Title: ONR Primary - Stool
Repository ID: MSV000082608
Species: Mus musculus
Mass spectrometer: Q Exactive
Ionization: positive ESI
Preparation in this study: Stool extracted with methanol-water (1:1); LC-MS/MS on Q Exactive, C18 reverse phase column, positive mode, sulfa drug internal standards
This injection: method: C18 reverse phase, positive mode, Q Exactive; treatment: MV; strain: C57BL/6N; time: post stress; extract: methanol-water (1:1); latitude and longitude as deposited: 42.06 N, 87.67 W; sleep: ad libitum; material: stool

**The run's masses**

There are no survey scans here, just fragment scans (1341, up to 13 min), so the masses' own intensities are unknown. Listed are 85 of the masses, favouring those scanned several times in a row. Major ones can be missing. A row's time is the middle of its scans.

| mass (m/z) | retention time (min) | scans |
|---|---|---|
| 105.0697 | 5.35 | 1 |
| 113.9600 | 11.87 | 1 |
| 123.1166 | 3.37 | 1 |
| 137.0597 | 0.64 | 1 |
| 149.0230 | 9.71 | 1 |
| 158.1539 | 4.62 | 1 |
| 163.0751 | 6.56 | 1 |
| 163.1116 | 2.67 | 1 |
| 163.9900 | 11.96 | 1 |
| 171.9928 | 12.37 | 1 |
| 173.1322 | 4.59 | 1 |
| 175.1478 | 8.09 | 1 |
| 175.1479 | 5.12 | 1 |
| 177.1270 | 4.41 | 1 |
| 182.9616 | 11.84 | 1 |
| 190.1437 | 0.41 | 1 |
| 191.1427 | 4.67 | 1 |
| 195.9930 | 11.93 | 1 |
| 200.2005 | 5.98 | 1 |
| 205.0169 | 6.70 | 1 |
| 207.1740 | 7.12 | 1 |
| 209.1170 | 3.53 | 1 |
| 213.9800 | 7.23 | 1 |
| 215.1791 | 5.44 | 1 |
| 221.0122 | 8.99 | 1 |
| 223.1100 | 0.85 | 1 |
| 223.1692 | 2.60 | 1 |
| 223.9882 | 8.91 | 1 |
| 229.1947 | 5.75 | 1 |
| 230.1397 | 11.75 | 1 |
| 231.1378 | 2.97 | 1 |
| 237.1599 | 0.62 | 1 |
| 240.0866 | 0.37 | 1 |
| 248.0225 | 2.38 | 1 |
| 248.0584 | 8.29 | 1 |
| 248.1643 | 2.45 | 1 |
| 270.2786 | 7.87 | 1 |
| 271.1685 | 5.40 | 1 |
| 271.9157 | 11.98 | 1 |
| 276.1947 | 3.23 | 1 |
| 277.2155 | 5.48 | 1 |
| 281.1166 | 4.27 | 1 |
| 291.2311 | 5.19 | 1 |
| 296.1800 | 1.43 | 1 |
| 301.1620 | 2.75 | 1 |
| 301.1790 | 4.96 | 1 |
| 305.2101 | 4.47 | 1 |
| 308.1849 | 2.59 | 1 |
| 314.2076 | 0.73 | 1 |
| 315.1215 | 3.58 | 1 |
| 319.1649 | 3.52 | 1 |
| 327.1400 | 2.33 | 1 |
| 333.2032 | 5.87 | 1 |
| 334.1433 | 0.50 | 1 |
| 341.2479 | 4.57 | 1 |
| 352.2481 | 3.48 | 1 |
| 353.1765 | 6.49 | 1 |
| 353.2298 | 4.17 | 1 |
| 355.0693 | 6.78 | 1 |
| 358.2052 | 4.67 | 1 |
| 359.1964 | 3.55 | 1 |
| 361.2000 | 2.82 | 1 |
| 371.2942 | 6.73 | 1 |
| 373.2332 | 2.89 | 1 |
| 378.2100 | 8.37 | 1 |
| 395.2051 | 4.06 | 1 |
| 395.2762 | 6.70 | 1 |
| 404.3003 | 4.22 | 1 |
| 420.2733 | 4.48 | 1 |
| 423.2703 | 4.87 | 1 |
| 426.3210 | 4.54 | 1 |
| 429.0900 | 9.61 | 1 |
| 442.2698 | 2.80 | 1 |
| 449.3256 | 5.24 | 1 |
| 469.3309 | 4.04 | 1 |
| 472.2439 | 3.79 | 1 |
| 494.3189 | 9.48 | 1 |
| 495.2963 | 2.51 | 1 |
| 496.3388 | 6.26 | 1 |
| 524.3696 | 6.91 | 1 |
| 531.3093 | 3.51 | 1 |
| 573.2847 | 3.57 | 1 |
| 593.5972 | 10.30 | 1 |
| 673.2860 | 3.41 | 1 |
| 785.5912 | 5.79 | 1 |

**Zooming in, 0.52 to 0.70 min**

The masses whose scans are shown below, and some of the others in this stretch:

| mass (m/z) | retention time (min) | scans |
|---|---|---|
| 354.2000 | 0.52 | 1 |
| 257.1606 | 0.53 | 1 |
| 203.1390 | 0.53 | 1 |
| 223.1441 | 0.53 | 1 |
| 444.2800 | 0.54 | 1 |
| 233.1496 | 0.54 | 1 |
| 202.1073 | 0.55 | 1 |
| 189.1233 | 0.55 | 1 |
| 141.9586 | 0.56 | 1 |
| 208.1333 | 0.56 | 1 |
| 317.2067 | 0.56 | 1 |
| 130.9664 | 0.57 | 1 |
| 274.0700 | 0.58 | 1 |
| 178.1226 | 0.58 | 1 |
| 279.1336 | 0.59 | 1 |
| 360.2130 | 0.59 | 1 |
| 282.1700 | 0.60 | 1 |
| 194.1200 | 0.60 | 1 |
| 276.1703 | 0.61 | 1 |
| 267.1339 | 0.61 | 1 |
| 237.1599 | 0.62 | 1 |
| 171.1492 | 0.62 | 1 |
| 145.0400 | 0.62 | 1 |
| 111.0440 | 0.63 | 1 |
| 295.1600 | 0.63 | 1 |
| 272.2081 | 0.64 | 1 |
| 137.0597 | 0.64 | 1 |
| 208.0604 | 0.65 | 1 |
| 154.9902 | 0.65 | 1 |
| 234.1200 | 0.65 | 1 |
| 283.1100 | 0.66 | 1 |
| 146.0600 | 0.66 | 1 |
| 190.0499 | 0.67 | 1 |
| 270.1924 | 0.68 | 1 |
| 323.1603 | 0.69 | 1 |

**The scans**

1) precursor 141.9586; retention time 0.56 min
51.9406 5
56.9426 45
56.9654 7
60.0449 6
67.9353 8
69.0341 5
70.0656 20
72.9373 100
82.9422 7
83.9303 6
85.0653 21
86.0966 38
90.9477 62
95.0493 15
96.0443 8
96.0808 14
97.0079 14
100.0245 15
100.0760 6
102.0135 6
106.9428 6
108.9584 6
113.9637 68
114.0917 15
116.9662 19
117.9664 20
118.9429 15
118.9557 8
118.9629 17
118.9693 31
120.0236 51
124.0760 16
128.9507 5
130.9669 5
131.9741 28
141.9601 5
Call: Likely inorganic or metal-containing ion. Confidence 0.80.

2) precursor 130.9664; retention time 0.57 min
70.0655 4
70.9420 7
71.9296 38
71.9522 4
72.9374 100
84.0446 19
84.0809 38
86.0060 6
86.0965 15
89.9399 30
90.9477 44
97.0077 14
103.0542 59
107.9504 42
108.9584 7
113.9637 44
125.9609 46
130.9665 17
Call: Likely inorganic or metal-containing ion. Confidence 0.80.

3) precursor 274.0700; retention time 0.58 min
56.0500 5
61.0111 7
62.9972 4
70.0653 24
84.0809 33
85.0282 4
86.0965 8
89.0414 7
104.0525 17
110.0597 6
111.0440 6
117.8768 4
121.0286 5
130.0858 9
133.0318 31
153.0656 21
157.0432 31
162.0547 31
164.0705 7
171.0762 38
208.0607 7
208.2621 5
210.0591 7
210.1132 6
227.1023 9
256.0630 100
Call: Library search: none. No confident formula. Small ions: 171.0762 C7H11N2O3+, 153.0656 C7H9N2O2+, 111.0440 C6H7O2+, 110.0597 C6H8NO+, 86.0965 C5H12N+, 84.0809 C5H10N+, 70.0653 C4H8N+. Commonly read as 84.0809 (lysine or pipecolate immonium), 70.0653 (proline immonium), though other structures fit.

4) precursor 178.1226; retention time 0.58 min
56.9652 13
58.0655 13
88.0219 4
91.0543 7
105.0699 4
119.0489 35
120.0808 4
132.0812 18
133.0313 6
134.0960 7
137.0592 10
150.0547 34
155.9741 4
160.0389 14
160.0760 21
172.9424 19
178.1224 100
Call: Ion formula C11H16NO+; adduct and structure open. A better scan would help confirm this.

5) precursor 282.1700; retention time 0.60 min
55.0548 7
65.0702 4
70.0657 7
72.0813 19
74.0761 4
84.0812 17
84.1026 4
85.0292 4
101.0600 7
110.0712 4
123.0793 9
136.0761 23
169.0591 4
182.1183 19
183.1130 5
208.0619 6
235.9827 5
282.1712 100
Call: Best ion formula, uncertain: C15H24NO4+. This spectrum alone may not be enough to confirm it. Confidence 0.60.
Peak assignments:
m/z 55.0548 C4H7+
m/z 85.0292 C4H5O2+ (C11H19NO2 lost)
m/z 101.0600 C5H9O2+ (C10H15NO2 lost)
m/z 182.1183 C10H16NO2+ (C5H8O2 lost)
m/z 282.1712 C15H24NO4+ precursor

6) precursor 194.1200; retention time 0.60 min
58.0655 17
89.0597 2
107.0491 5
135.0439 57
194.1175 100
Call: Ion C11H16NO2+, likely [M+H]+ of C11H15NO2; structure open. Confidence 0.82.
Peak assignments:
m/z 58.0655 C3H8N+ (C8H8O2 lost)
m/z 107.0491 C7H7O+ (C4H9NO lost)
m/z 135.0439 C8H7O2+ (C3H9N lost)
m/z 194.1175 C11H16NO2+ precursor
Chance of each structure for C11H15NO2 [M+H]+:
Butyl 4-aminobenzoate, CCCCOC(=O)c1ccc(N)cc1, p=20%
pentyl pyridine-4-carboxylate, CCCCCOC(=O)c1ccncc1, p=4%
none of these, p=76%

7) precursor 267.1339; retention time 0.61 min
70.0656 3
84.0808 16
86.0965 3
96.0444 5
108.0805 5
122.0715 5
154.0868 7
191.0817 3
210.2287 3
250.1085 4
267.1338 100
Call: Ion C13H19N2O4+, likely [M+H]+ of C13H18N2O4; structure open. Confidence 0.89. Likely class: Carboxylic acids and derivatives. A better scan would help confirm this.
Peak assignments:
m/z 70.0656 C4H8N+ (C9H11NO4 lost)
m/z 84.0808 C5H10N+ (C8H9NO4 lost)
m/z 86.0965 C5H12N+ (C8H7NO4 lost)
m/z 96.0444 C5H6NO+ (C8H13NO3 lost)
m/z 108.0805 C7H10N+ (C6H9NO4 lost)
m/z 154.0868 C8H12NO2+ (C5H7NO2 lost)
m/z 191.0817 C10H11N2O2+ (C3H8O2 lost)
m/z 267.1338 C13H19N2O4+ precursor
Chance of each structure for C13H18N2O4 [M+H]+:
gamma-glutamyltyramine, NC(CCC(=O)NCCc1ccc(O)cc1)C(=O)O, p=36%
NC(=O)CCC(NCCc1ccc(O)cc1)C(=O)O, p=28%
2-(4-aminobutanoylamino)-3-(4-hydroxyphenyl)propanoic acid, NCCCC(=O)NC(Cc1ccc(O)cc1)C(=O)O, p=3%
none of these, p=33%

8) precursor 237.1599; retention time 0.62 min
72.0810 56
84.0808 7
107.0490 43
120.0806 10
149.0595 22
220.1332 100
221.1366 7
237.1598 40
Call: [M+H]+ of C13H20N2O2; best candidate, uncertain: N-(4-aminobutyl)-3-(4-hydroxyphenyl)propanimidic acid, NCCCCNC(=O)CCc1ccc(O)cc1. Confidence 0.63.
Peak assignments:
m/z 72.0810 C4H10N+ (C9H11NO2 lost)
m/z 84.0808 C5H10N+ (C8H11NO2 lost)
m/z 107.0490 C7H7O+ (C6H14N2O lost)
m/z 120.0806 C8H10N+ (C5H11NO2 lost)
m/z 149.0595 C9H9O2+ (C4H12N2 lost)
m/z 220.1332 C13H18NO2+ (NH3 lost)
m/z 237.1598 C13H21N2O2+ precursor
Chance of each structure for C13H20N2O2 [M+H]+:
N-(4-aminobutyl)-3-(4-hydroxyphenyl)propanimidic acid, NCCCCNC(=O)CCc1ccc(O)cc1, p=63%
N-(4-aminobutyl)-3-(2-hydroxyphenyl)propanamide, NCCCCNC(=O)CCc1ccccc1O, p=4%
none of these, p=33%

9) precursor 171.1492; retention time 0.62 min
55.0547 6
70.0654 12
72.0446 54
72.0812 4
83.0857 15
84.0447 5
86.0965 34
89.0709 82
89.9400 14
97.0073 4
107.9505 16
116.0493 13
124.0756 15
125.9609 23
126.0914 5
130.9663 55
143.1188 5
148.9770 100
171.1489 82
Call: Best ion formula, uncertain: C9H19N2O+.

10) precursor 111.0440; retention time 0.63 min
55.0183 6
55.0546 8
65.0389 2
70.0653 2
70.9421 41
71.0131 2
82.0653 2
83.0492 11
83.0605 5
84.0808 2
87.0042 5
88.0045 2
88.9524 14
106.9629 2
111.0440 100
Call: Ion C6H7O2+, likely [M+H]+ of C6H6O2; structure open.

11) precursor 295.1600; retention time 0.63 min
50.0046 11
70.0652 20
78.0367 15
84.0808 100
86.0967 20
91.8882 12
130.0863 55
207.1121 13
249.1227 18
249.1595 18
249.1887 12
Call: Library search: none. No confident formula. Small ions: 130.0863 C6H12NO2+, 86.0967 C5H12N+, 84.0808 C5H10N+, 70.0652 C4H8N+. Commonly read as 86.0967 (leucine or isoleucine immonium), 84.0808 (lysine or pipecolate immonium), 70.0652 (proline immonium), though other structures fit.

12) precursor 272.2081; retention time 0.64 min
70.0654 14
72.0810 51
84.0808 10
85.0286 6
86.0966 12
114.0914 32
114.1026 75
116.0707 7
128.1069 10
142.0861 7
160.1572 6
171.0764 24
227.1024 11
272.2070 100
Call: Ion C12H26N5O2+, likely [M+H]+ of C12H25N5O2; structure open. Confidence 0.85. Likely class: Carboxylic acids and derivatives.
Peak assignments:
m/z 70.0654 C4H8N+
m/z 72.0810 C4H10N+
m/z 84.0808 C5H10N+ (C7H16N4O2 lost)
m/z 85.0286 C4H5O2+ (C8H21N5 lost)
m/z 86.0966 C5H12N+ (C7H14N4O2 lost)
m/z 114.0914 C6H12NO+ (C6H14N4O lost)
m/z 114.1026 C5H12N3+ (C7H14N2O2 lost)
m/z 116.0707 C5H10NO2+ (C7H16N4 lost)
m/z 128.1069 C7H14NO+ (C5H12N4O lost)
m/z 142.0861 C7H12NO2+ (C5H14N4 lost)
m/z 272.2070 C12H26N5O2+ precursor
Chance of each structure for C12H25N5O2 [M+H]+:
CC(=O)NC(C(=O)NCCCCNC(=N)N)C(C)C (in silico), p=17%
CCC(C)C(NC=O)C(=O)NCCCCNC(=N)N (in silico), p=3%
none of these, p=80%

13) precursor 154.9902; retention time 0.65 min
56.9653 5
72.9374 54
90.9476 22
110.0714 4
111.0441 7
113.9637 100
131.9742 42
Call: Likely inorganic or metal-containing ion. Confidence 0.80.

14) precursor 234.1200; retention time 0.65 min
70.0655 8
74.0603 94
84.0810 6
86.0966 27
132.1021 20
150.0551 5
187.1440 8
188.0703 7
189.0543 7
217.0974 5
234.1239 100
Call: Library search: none. No confident formula. Small ions: 132.1021 C6H14NO2+, 86.0966 C5H12N+, 84.0810 C5H10N+, 74.0603 C3H8NO+, 70.0655 C4H8N+. Commonly read as 86.0966 (leucine or isoleucine immonium), though other structures fit.

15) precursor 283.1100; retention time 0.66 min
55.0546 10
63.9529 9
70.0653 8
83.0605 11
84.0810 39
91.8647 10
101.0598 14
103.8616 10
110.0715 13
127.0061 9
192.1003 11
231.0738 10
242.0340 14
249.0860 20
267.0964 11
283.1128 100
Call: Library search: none. No confident formula. Small ions: 101.0598 C5H9O2+, 84.0810 C5H10N+, 83.0605 C4H7N2+, 70.0653 C4H8N+, 55.0546 C4H7+. Commonly read as 84.0810 (lysine or pipecolate immonium), 70.0653 (proline immonium), though other structures fit.

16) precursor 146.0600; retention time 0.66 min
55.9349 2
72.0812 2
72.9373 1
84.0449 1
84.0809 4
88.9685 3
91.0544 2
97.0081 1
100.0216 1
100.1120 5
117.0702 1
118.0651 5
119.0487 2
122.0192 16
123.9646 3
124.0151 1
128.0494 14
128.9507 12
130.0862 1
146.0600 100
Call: Ion formula C9H8NO+; adduct and structure open.

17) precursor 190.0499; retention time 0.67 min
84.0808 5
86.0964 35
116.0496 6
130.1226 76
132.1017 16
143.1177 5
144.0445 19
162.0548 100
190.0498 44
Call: [M+H]+ of C10H7NO3; best candidate, uncertain: Kynurenic acid, O=C(O)c1cc(=O)c2ccccc2[nH]1.

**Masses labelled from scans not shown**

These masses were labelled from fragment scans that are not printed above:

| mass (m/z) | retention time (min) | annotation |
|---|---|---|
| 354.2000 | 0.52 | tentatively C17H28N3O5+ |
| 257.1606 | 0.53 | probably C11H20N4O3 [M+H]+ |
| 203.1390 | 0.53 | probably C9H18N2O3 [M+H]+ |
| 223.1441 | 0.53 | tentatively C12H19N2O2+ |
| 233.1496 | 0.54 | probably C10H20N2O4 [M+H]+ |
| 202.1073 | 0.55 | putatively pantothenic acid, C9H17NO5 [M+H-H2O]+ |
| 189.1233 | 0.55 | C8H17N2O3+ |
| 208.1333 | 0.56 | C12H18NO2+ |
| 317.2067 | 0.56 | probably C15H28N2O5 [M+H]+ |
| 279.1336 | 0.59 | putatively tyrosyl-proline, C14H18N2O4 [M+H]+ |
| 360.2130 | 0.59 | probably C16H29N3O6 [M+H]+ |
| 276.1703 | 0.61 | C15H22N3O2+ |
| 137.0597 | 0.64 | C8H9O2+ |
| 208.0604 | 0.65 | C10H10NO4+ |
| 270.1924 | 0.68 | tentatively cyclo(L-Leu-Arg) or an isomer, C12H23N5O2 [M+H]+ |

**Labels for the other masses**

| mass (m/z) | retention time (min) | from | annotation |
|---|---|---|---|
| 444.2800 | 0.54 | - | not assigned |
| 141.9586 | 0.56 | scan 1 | probably an inorganic or metal-containing ion |
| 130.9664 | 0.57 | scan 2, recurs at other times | probably an inorganic or metal-containing ion (perhaps background, or a peak's tail) |
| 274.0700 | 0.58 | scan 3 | not assigned |
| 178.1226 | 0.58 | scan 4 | probably C11H16NO+ |
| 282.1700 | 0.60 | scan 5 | tentatively C15H24NO4+ |
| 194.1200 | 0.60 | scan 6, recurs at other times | probably C11H15NO2 [M+H]+ (perhaps background, or a peak's tail) |
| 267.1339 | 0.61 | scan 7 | probably C13H18N2O4 [M+H]+ |
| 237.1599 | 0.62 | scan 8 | tentatively N-(4-aminobutyl)-3-(4-hydroxyphenyl)propanimidic acid, C13H20N2O2 [M+H]+ |
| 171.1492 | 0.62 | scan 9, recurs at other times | tentatively C9H19N2O+ (perhaps background, or a peak's tail) |
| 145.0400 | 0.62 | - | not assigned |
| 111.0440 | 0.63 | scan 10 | probably C6H6O2 [M+H]+ |
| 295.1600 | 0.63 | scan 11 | not assigned |
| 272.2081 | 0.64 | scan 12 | probably C12H25N5O2 [M+H]+ |
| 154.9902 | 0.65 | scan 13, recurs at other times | probably an inorganic or metal-containing ion (perhaps background, or a peak's tail) |
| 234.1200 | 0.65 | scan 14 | not assigned |
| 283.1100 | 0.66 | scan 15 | not assigned |
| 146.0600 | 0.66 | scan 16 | probably C9H8NO+ |
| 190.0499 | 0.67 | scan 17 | tentatively Kynurenic acid, C10H7NO3 [M+H]+ |
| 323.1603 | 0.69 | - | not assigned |